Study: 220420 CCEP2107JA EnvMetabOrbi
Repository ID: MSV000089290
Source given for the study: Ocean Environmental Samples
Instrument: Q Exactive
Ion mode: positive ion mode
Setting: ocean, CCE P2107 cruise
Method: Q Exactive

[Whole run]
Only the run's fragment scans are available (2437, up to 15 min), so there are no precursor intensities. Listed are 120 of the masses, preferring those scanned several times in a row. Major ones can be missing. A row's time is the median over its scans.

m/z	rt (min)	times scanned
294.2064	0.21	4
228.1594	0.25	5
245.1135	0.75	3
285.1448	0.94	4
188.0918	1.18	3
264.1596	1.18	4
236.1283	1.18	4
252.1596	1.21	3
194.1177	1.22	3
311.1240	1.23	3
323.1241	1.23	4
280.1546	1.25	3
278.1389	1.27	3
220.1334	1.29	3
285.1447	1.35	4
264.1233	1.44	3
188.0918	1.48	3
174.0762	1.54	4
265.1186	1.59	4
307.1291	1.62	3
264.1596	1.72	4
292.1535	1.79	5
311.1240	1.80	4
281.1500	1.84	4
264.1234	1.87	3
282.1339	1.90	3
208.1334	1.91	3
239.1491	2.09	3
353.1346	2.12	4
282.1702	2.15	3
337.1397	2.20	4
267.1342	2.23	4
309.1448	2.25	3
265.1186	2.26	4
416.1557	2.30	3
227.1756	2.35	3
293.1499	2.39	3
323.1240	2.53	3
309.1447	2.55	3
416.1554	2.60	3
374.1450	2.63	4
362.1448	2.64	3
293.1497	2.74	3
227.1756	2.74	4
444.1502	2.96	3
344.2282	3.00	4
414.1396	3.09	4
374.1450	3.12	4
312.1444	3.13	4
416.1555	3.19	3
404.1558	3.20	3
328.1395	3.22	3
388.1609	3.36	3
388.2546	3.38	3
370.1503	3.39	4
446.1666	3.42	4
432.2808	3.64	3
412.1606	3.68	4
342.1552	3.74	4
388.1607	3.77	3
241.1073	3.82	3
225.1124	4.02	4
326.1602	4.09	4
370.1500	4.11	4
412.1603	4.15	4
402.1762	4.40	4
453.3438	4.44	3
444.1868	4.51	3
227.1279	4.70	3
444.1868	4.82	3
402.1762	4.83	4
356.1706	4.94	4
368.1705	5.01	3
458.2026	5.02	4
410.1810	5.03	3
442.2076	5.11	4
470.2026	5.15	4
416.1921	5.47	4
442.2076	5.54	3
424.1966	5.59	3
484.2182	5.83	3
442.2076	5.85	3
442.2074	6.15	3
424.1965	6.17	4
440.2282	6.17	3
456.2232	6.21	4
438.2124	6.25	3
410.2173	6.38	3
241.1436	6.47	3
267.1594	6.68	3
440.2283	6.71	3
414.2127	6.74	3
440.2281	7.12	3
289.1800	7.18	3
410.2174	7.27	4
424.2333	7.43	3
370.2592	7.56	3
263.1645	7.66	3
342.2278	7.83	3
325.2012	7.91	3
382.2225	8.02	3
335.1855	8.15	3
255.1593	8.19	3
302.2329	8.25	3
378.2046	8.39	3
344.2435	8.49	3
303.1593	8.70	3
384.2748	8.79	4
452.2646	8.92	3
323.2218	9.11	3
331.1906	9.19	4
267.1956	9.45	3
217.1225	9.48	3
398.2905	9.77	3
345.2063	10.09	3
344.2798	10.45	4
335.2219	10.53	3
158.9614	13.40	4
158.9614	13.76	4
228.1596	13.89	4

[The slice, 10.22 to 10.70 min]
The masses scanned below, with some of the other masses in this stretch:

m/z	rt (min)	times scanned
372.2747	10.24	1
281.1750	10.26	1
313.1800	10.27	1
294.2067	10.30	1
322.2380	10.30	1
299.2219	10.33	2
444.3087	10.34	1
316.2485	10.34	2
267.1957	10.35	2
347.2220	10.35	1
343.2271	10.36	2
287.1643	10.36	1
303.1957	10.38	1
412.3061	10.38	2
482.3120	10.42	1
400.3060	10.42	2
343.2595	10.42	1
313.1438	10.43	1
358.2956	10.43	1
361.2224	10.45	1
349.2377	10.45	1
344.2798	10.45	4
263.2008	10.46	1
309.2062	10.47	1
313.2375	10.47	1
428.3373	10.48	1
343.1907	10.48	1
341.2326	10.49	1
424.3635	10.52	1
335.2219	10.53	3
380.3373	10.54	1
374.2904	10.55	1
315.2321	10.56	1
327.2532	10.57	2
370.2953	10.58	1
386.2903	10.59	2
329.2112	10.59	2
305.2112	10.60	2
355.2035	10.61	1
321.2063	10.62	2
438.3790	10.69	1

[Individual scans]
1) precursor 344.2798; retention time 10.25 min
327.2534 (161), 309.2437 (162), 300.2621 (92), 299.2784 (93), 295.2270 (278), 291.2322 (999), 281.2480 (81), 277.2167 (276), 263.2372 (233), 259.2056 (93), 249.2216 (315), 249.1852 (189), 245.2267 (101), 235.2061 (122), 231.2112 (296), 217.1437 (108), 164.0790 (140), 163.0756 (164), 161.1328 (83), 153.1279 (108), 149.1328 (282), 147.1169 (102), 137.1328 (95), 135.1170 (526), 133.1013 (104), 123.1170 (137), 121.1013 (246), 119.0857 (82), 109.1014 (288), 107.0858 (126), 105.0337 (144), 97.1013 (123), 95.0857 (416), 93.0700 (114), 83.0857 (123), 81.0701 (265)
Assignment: Ion formula C19H38NO4+; adduct and structure open. Confidence 1.00.
Assigned peaks: 327.2534: C19H35O4+ loss of NH3; 309.2437: C19H33O3+ loss of H2O + NH3; 295.2270: C18H31O3+; 291.2322: C19H31O2+ loss of 2 H2O + NH3; 281.2480: C18H33O2+ loss of CH5NO2; 277.2167: C18H29O2+; 263.2372: C18H31O+; 259.2056: C18H27O+; 249.2216: C17H29O+; 249.1852: C16H25O2+; 245.2267: C18H29+; 235.2061: C16H27O+; 231.2112: C17H27+; 217.1437: C11H21O4+; 163.0756: C10H11O2+; 161.1328: C12H17+; 153.1279: C10H17O+; 149.1328: C11H17+; 147.1169: C11H15+; 137.1328: C10H17+; 135.1170: C10H15+; 123.1170: C9H15+; 119.0857: C9H11+; 109.1014: C8H13+; 107.0858: C8H11+; 105.0337: C7H5O+; 97.1013: C7H13+; 95.0857: C7H11+; 93.0700: C7H9+; 83.0857: C6H11+; 81.0701: C6H9+

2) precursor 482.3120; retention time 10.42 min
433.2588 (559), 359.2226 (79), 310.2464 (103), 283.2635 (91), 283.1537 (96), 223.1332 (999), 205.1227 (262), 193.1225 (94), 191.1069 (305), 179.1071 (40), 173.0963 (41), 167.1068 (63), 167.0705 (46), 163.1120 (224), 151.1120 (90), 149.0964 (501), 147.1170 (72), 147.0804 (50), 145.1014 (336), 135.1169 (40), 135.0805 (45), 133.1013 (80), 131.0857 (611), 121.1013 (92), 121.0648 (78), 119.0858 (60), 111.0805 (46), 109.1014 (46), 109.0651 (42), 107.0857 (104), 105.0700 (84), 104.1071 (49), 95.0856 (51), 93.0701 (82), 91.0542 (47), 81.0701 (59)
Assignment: Ion C26H44NO7+, likely [M+NH4]+ of C26H40O7; structure open. Confidence 0.98.
Assigned peaks: 433.2588: C25H37O6+; 283.2635: C18H35O2+; 283.1537: C15H23O5+; 223.1332: C13H19O3+; 205.1227: C13H17O2+; 193.1225: C12H17O2+; 191.1069: C12H15O2+; 179.1071: C11H15O2+; 173.0963: C12H13O+; 167.1068: C10H15O2+; 167.0705: C9H11O3+; 163.1120: C11H15O+; 151.1120: C10H15O+; 149.0964: C10H13O+; 147.1170: C11H15+; 147.0804: C10H11O+; 135.1169: C10H15+; 135.0805: C9H11O+; 131.0857: C10H11+; 121.0648: C8H9O+; 119.0858: C9H11+; 111.0805: C7H11O+; 109.1014: C8H13+; 109.0651: C7H9O+; 107.0857: C8H11+; 105.0700: C8H9+; 95.0856: C7H11+; 93.0701: C7H9+; 91.0542: C7H7+; 81.0701: C6H9+

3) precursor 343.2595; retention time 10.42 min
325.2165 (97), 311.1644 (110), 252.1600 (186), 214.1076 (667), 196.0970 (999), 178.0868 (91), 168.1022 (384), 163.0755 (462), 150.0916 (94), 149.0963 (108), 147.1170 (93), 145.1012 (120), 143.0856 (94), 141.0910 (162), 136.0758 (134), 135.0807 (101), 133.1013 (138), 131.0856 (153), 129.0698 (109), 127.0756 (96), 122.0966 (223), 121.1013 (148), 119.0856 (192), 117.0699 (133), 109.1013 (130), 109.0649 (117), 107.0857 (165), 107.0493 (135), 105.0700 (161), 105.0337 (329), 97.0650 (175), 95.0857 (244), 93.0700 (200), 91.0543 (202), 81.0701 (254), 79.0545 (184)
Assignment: Tentative composition C18H35N2O4+. This ion alone may not settle the call. Confidence 0.61.
Assigned peaks: 214.1076: C10H16NO4+; 178.0868: C10H12NO2+; 168.1022: C9H14NO2+; 163.0755: C10H11O2+; 150.0916: C9H12NO+; 149.0963: C10H13O+; 147.1170: C11H15+; 143.0856: C11H11+; 141.0910: C8H13O2+; 136.0758: C8H10NO+; 135.0807: C9H11O+; 131.0856: C10H11+; 129.0698: C10H9+; 127.0756: C7H11O2+; 122.0966: C8H12N+; 119.0856: C9H11+; 117.0699: C9H9+; 109.1013: C8H13+; 109.0649: C7H9O+; 107.0857: C8H11+; 107.0493: C7H7O+; 105.0700: C8H9+; 105.0337: C7H5O+; 97.0650: C6H9O+; 95.0857: C7H11+; 93.0700: C7H9+; 91.0543: C7H7+; 81.0701: C6H9+; 79.0545: C6H7+

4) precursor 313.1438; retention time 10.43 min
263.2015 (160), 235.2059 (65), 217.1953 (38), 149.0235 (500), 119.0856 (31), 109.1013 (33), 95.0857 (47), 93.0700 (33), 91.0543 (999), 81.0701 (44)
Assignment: Tentatively Benzyl butyl phthalate, CCCCOC(=O)c1ccccc1C(=O)OCc1ccccc1 or a related isomer (C19H20O4, [M+H]+). Confidence 0.65.
Assigned peaks: 149.0235: C8H5O3+; 95.0857: C7H11+; 91.0543: C7H7+; 81.0701: C6H9+
Possible structures for C19H20O4 [M+H]+ (probability): Benzyl butyl phthalate, CCCCOC(=O)c1ccccc1C(=O)OCc1ccccc1: 0.13; other: 0.87

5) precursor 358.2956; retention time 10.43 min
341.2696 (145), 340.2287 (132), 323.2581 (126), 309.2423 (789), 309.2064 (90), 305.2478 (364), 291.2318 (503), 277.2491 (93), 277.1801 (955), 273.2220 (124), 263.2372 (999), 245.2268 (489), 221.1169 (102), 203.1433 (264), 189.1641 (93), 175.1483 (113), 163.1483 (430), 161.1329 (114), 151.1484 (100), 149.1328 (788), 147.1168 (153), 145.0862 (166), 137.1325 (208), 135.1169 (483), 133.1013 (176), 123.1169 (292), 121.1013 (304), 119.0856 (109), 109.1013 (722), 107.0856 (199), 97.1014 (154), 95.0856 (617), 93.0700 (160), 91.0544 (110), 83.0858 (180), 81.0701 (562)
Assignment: Ion C20H40NO4+, likely [M+NH4]+ of C20H36O4; structure open. Confidence 0.96.
Assigned peaks: 341.2696: C20H37O4+ loss of NH3; 323.2581: C20H35O3+ loss of H2O + NH3; 309.2423: C19H33O3+; 305.2478: C20H33O2+ loss of 2 H2O + NH3; 291.2318: C19H31O2+; 273.2220: C19H29O+; 263.2372: C18H31O+; 245.2268: C18H29+; 189.1641: C14H21+; 175.1483: C13H19+; 163.1483: C12H19+; 161.1329: C12H17+; 151.1484: C11H19+; 149.1328: C11H17+; 147.1168: C11H15+; 137.1325: C10H17+; 135.1169: C10H15+; 123.1169: C9H15+; 119.0856: C9H11+; 109.1013: C8H13+; 107.0856: C8H11+; 97.1014: C7H13+; 95.0856: C7H11+; 93.0700: C7H9+; 91.0544: C7H7+; 83.0858: C6H11+; 81.0701: C6H9+

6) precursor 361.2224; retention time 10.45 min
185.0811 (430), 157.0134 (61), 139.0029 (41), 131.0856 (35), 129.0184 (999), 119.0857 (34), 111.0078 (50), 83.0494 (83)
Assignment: [M+H]+ of C18H32O7: Tributyl citrate, CCCCOC(=O)CC(O)(CC(=O)OCCCC)C(=O)OCCCC, or an isomer much like it. Confidence 0.97.
Assigned peaks: 185.0811: C9H13O4+; 157.0134: C6H5O5+; 129.0184: C5H5O4+; 111.0078: C5H3O3+; 83.0494: C5H7O+
Possible structures for C18H32O7 [M+H]+ (probability): Tributyl citrate, CCCCOC(=O)CC(O)(CC(=O)OCCCC)C(=O)OCCCC: 0.29; tris(2-methylpropyl) 2-hydroxypropane-1,2,3-tricarboxylate, CC(C)COC(=O)CC(O)(CC(=O)OCC(C)C)C(=O)OCC(C)C: 0.04; other: 0.67

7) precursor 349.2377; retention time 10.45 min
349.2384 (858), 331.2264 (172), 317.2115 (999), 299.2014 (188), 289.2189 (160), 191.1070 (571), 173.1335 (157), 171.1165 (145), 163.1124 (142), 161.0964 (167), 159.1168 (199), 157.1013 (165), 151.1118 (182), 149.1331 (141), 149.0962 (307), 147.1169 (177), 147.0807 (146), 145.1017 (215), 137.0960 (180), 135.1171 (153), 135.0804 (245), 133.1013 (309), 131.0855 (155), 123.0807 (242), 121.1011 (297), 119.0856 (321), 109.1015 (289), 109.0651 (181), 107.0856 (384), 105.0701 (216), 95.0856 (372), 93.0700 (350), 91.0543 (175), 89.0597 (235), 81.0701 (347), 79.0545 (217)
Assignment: Ion formula C21H33O4+; adduct and structure open. Confidence 1.00.
Assigned peaks: 349.2384: precursor; 331.2264: C21H31O3+ loss of H2O; 317.2115: C20H29O3+ loss of CH4O; 299.2014: C20H27O2+; 191.1070: C12H15O2+; 173.1335: C13H17+; 171.1165: C13H15+; 163.1124: C11H15O+; 161.0964: C11H13O+; 159.1168: C12H15+; 157.1013: C12H13+; 151.1118: C10H15O+; 149.1331: C11H17+; 149.0962: C10H13O+; 147.1169: C11H15+; 147.0807: C10H11O+; 137.0960: C9H13O+; 135.1171: C10H15+; 135.0804: C9H11O+; 131.0855: C10H11+; 123.0807: C8H11O+; 119.0856: C9H11+; 109.1015: C8H13+; 109.0651: C7H9O+; 107.0856: C8H11+; 105.0701: C8H9+; 95.0856: C7H11+; 93.0700: C7H9+; 91.0543: C7H7+; 81.0701: C6H9+; 79.0545: C6H7+

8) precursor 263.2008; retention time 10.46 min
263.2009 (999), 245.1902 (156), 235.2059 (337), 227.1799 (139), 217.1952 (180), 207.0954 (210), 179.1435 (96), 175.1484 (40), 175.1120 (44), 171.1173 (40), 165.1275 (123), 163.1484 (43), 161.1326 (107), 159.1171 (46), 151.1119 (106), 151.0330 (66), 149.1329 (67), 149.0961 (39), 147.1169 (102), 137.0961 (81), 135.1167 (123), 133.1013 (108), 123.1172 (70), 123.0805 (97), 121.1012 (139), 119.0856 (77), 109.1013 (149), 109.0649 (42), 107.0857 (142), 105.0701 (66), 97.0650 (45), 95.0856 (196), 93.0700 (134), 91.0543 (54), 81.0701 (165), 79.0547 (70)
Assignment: Ion formula C17H27O2+; adduct and structure open. Confidence 1.00.
Assigned peaks: 263.2009: precursor; 245.1902: C17H25O+ loss of H2O; 235.2059: C16H27O+ loss of CO; 227.1799: C17H23+ loss of 2 H2O; 217.1952: C16H25+ loss of CH2O2; 179.1435: C12H19O+ loss of C5H8O; 175.1484: C13H19+ loss of C4H8O2; 175.1120: C12H15O+ loss of C5H12O; 165.1275: C11H17O+ loss of C6H10O; 163.1484: C12H19+; 161.1326: C12H17+; 159.1171: C12H15+; 151.1119: C10H15O+; 149.1329: C11H17+; 149.0961: C10H13O+; 147.1169: C11H15+; 137.0961: C9H13O+; 135.1167: C10H15+; 123.1172: C9H15+; 123.0805: C8H11O+; 119.0856: C9H11+; 109.1013: C8H13+; 109.0649: C7H9O+; 107.0857: C8H11+; 105.0701: C8H9+; 97.0650: C6H9O+; 95.0856: C7H11+; 93.0700: C7H9+; 91.0543: C7H7+; 81.0701: C6H9+; 79.0547: C6H7+

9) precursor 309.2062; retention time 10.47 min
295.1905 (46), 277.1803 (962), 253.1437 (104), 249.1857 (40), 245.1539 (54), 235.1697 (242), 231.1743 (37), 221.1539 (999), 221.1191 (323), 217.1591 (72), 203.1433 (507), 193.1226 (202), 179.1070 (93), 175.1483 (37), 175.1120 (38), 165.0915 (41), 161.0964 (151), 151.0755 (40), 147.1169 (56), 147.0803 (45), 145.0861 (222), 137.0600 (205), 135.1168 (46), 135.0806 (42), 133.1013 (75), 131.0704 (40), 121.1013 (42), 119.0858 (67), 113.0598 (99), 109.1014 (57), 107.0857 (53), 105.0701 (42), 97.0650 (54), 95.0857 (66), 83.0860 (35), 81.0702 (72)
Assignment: Ion formula C18H29O4+; adduct and structure open. Confidence 0.98.
Assigned peaks: 295.1905: C17H27O4+ loss of CH2; 277.1803: C17H25O3+ loss of CH4O; 253.1437: C14H21O4+ loss of C4H8; 245.1539: C16H21O2+; 235.1697: C15H23O2+ loss of C3H6O2; 221.1539: C14H21O2+ loss of C4H8O2; 217.1591: C15H21O+ loss of C3H8O3; 203.1433: C14H19O+; 193.1226: C12H17O2+; 179.1070: C11H15O2+; 165.0915: C10H13O2+; 161.0964: C11H13O+; 147.1169: C11H15+; 147.0803: C10H11O+; 137.0600: C8H9O2+; 135.1168: C10H15+; 135.0806: C9H11O+; 131.0704: C6H11O3+; 119.0858: C9H11+; 113.0598: C6H9O2+; 109.1014: C8H13+; 107.0857: C8H11+; 105.0701: C8H9+; 97.0650: C6H9O+; 95.0857: C7H11+; 81.0702: C6H9+

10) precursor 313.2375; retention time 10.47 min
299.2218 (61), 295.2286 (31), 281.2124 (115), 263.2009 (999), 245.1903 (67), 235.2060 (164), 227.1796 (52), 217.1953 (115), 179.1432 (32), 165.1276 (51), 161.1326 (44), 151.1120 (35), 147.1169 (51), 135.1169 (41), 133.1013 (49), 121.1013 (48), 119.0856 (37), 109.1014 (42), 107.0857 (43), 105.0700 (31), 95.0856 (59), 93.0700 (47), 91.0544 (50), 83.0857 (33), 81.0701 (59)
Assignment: Tentatively the lipid FA 17:2;O2 methyl ester (C18H32O4, [M+H]+). Confidence 0.54.
Assigned peaks: 299.2218: C17H31O4+ loss of CH2; 281.2124: C17H29O3+ loss of CH4O; 263.2009: C17H27O2+; 245.1903: C17H25O+; 235.2060: C16H27O+ loss of C2H6O3; 227.1796: C17H23+; 217.1953: C16H25+; 165.1276: C11H17O+; 161.1326: C12H17+; 147.1169: C11H15+; 135.1169: C10H15+; 109.1014: C8H13+; 107.0857: C8H11+; 95.0856: C7H11+; 93.0700: C7H9+; 91.0544: C7H7+; 81.0701: C6H9+

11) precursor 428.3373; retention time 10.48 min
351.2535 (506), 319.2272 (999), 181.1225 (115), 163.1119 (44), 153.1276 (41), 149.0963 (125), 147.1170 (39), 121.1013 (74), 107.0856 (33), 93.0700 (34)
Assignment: Tentative composition C24H46NO5+. This spectrum alone may not be enough to confirm it. Much of the strong signal is not assigned to this ion.

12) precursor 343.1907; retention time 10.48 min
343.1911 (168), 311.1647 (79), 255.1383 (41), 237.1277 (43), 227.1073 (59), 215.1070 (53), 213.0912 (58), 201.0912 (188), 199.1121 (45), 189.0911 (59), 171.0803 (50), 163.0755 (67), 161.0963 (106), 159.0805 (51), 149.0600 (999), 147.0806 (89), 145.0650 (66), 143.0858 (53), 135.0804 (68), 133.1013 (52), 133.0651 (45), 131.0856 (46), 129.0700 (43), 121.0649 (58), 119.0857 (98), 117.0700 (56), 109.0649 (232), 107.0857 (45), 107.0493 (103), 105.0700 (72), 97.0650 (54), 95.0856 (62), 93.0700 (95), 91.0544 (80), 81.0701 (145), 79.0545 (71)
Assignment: Ion formula C21H27O4+; adduct and structure open. Confidence 1.00.
Assigned peaks: 343.1911: precursor; 311.1647: C20H23O3+ loss of CH4O; 255.1383: C17H19O2+ loss of C4H8O2; 237.1277: C17H17O+; 227.1073: C15H15O2+; 215.1070: C14H15O2+; 213.0912: C14H13O2+; 201.0912: C13H13O2+; 199.1121: C14H15O+; 189.0911: C12H13O2+; 171.0803: C12H11O+; 163.0755: C10H11O2+; 161.0963: C11H13O+; 159.0805: C11H11O+; 149.0600: C9H9O2+; 147.0806: C10H11O+; 145.0650: C10H9O+; 143.0858: C11H11+; 135.0804: C9H11O+; 133.0651: C9H9O+; 131.0856: C10H11+; 129.0700: C10H9+; 121.0649: C8H9O+; 119.0857: C9H11+; 117.0700: C9H9+; 109.0649: C7H9O+; 107.0857: C8H11+; 107.0493: C7H7O+; 105.0700: C8H9+; 97.0650: C6H9O+; 95.0856: C7H11+; 93.0700: C7H9+; 91.0544: C7H7+; 81.0701: C6H9+; 79.0545: C6H7+

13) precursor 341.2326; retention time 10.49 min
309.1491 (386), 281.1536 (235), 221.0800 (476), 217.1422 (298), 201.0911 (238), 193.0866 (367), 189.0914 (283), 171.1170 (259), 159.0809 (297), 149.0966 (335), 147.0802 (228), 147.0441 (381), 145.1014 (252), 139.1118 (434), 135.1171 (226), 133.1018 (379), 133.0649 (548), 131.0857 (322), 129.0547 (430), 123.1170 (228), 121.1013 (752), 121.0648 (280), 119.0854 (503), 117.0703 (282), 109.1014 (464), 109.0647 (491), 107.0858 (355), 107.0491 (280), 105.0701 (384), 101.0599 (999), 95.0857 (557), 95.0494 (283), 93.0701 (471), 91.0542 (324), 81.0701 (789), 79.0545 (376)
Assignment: Tentative composition C19H33O5+. Confidence 0.55.
Assigned peaks: 171.1170: C13H15+; 159.0809: C11H11O+; 149.0966: C10H13O+; 147.0802: C10H11O+; 147.0441: C9H7O2+; 139.1118: C9H15O+; 135.1171: C10H15+; 133.0649: C9H9O+; 131.0857: C10H11+; 129.0547: C6H9O3+; 123.1170: C9H15+; 121.0648: C8H9O+; 119.0854: C9H11+; 117.0703: C9H9+; 109.1014: C8H13+; 109.0647: C7H9O+; 107.0858: C8H11+; 107.0491: C7H7O+; 105.0701: C8H9+; 101.0599: C5H9O2+; 95.0857: C7H11+; 95.0494: C6H7O+; 93.0701: C7H9+; 91.0542: C7H7+; 81.0701: C6H9+; 79.0545: C6H7+

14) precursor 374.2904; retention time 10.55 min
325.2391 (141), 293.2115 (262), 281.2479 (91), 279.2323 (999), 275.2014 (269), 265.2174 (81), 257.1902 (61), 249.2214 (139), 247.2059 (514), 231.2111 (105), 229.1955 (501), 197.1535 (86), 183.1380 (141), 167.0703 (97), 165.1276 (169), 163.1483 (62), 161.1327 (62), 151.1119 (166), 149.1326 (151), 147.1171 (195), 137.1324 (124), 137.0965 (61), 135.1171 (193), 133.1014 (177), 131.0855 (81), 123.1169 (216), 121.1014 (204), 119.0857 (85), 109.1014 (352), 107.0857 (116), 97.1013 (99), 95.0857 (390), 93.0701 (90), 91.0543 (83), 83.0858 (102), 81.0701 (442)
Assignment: Ion C20H40NO5+, likely [M+NH4]+ of C20H36O5; structure open. Confidence 0.99.
Assigned peaks: 293.2115: C18H29O3+; 281.2479: C18H33O2+ loss of C2H7NO3; 279.2323: C18H31O2+; 275.2014: C18H27O2+; 265.2174: C17H29O2+; 257.1902: C18H25O+; 249.2214: C17H29O+; 247.2059: C17H27O+; 231.2111: C17H27+; 229.1955: C17H25+; 197.1535: C12H21O2+; 183.1380: C11H19O2+; 167.0703: C9H11O3+; 165.1276: C11H17O+; 163.1483: C12H19+; 161.1327: C12H17+; 151.1119: C10H15O+; 149.1326: C11H17+; 147.1171: C11H15+; 137.1324: C10H17+; 137.0965: C9H13O+; 135.1171: C10H15+; 131.0855: C10H11+; 123.1169: C9H15+; 119.0857: C9H11+; 109.1014: C8H13+; 107.0857: C8H11+; 97.1013: C7H13+; 95.0857: C7H11+; 93.0701: C7H9+; 91.0543: C7H7+; 83.0858: C6H11+; 81.0701: C6H9+

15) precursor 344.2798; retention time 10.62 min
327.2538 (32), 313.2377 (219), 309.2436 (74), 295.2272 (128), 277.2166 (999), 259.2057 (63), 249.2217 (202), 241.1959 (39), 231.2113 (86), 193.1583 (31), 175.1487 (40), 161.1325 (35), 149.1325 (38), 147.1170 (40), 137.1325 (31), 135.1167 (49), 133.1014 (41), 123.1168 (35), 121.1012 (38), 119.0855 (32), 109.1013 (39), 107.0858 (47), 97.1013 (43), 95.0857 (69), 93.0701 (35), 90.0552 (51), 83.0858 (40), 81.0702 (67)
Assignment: Ion formula C19H38NO4+; adduct and structure open. Confidence 1.00.
Assigned peaks: 313.2377: C18H33O4+ loss of CH5N; 309.2436: C19H33O3+ loss of H2O + NH3; 295.2272: C18H31O3+; 277.2166: C18H29O2+; 259.2057: C18H27O+; 249.2217: C17H29O+; 231.2113: C17H27+; 175.1487: C13H19+; 135.1167: C10H15+; 107.0858: C8H11+; 97.1013: C7H13+; 95.0857: C7H11+; 81.0702: C6H9+

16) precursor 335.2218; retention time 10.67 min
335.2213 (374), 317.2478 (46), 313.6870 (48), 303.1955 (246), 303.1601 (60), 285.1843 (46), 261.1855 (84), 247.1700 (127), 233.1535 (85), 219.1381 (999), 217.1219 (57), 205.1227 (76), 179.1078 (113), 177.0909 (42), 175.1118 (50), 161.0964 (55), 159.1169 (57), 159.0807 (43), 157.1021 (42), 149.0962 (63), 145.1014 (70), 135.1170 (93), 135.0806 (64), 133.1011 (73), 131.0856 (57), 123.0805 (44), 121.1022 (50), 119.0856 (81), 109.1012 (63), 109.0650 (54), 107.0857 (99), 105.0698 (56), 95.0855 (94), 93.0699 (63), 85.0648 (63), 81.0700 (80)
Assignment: Ion C20H31O4+, likely [M+H]+ of C20H30O4; structure open. Confidence 0.83.
Assigned peaks: 335.2213: precursor; 303.1955: C19H27O3+ loss of CH4O; 285.1843: C19H25O2+; 261.1855: C17H25O2+ loss of C3H6O2; 247.1700: C16H23O2+ loss of C4H8O2; 233.1535: C15H21O2+; 219.1381: C14H19O2+; 217.1219: C14H17O2+; 205.1227: C13H17O2+; 179.1078: C11H15O2+; 177.0909: C11H13O2+; 175.1118: C12H15O+; 161.0964: C11H13O+; 159.1169: C12H15+; 159.0807: C11H11O+; 157.1021: C12H13+; 149.0962: C10H13O+; 135.1170: C10H15+; 135.0806: C9H11O+; 131.0856: C10H11+; 123.0805: C8H11O+; 119.0856: C9H11+; 109.1012: C8H13+; 109.0650: C7H9O+; 107.0857: C8H11+; 105.0698: C8H9+; 95.0855: C7H11+; 93.0699: C7H9+; 85.0648: C5H9O+; 81.0700: C6H9+

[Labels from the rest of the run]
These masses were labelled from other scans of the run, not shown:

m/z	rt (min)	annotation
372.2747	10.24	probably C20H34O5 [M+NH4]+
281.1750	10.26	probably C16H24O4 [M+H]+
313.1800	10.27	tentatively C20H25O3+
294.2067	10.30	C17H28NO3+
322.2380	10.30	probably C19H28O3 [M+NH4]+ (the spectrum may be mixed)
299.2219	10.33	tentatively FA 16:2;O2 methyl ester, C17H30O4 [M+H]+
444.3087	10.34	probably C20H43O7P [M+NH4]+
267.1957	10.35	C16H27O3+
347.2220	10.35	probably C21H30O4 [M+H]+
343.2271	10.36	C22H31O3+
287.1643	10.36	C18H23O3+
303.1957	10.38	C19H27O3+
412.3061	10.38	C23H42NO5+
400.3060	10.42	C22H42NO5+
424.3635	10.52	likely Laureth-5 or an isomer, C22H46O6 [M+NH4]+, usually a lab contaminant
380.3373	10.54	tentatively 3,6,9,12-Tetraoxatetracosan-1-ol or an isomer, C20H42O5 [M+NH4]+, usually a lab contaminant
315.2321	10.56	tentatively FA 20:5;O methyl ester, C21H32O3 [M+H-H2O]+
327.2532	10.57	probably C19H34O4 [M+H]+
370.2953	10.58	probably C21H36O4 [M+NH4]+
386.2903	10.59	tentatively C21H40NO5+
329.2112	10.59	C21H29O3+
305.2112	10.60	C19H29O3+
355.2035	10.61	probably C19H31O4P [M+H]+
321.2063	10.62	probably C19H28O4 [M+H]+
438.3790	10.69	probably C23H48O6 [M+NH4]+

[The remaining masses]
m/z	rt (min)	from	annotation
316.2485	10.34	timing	probably [M+NH4]+ of the molecule that gives 299.2219 (tentatively FA 16:2;O2 methyl ester)
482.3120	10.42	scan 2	probably C26H40O7 [M+NH4]+
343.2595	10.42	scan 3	tentatively C18H35N2O4+
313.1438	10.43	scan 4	tentatively Benzyl butyl phthalate or an isomer, C19H20O4 [M+H]+, usually a lab contaminant
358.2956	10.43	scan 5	probably C20H36O4 [M+NH4]+
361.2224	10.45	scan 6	Tributyl citrate or an isomer, C18H32O7 [M+H]+, usually a lab contaminant
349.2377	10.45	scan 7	C21H33O4+
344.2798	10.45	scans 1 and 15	C19H38NO4+
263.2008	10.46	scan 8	C17H27O2+
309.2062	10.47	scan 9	C18H29O4+
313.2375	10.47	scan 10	tentatively FA 17:2;O2 methyl ester, C18H32O4 [M+H]+
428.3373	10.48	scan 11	tentatively C24H46NO5+ (the spectrum may be mixed)
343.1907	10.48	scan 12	C21H27O4+
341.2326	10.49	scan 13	tentatively C19H33O5+
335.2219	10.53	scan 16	probably C20H30O4 [M+H]+
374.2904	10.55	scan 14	probably C20H36O5 [M+NH4]+

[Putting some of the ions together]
- At 10.33 min, 2 masses probably come from one molecule, tentatively FA 16:2;O2 methyl ester (C17H30O4): 299.2219 [M+H]+ and 316.2485 [M+NH4]+.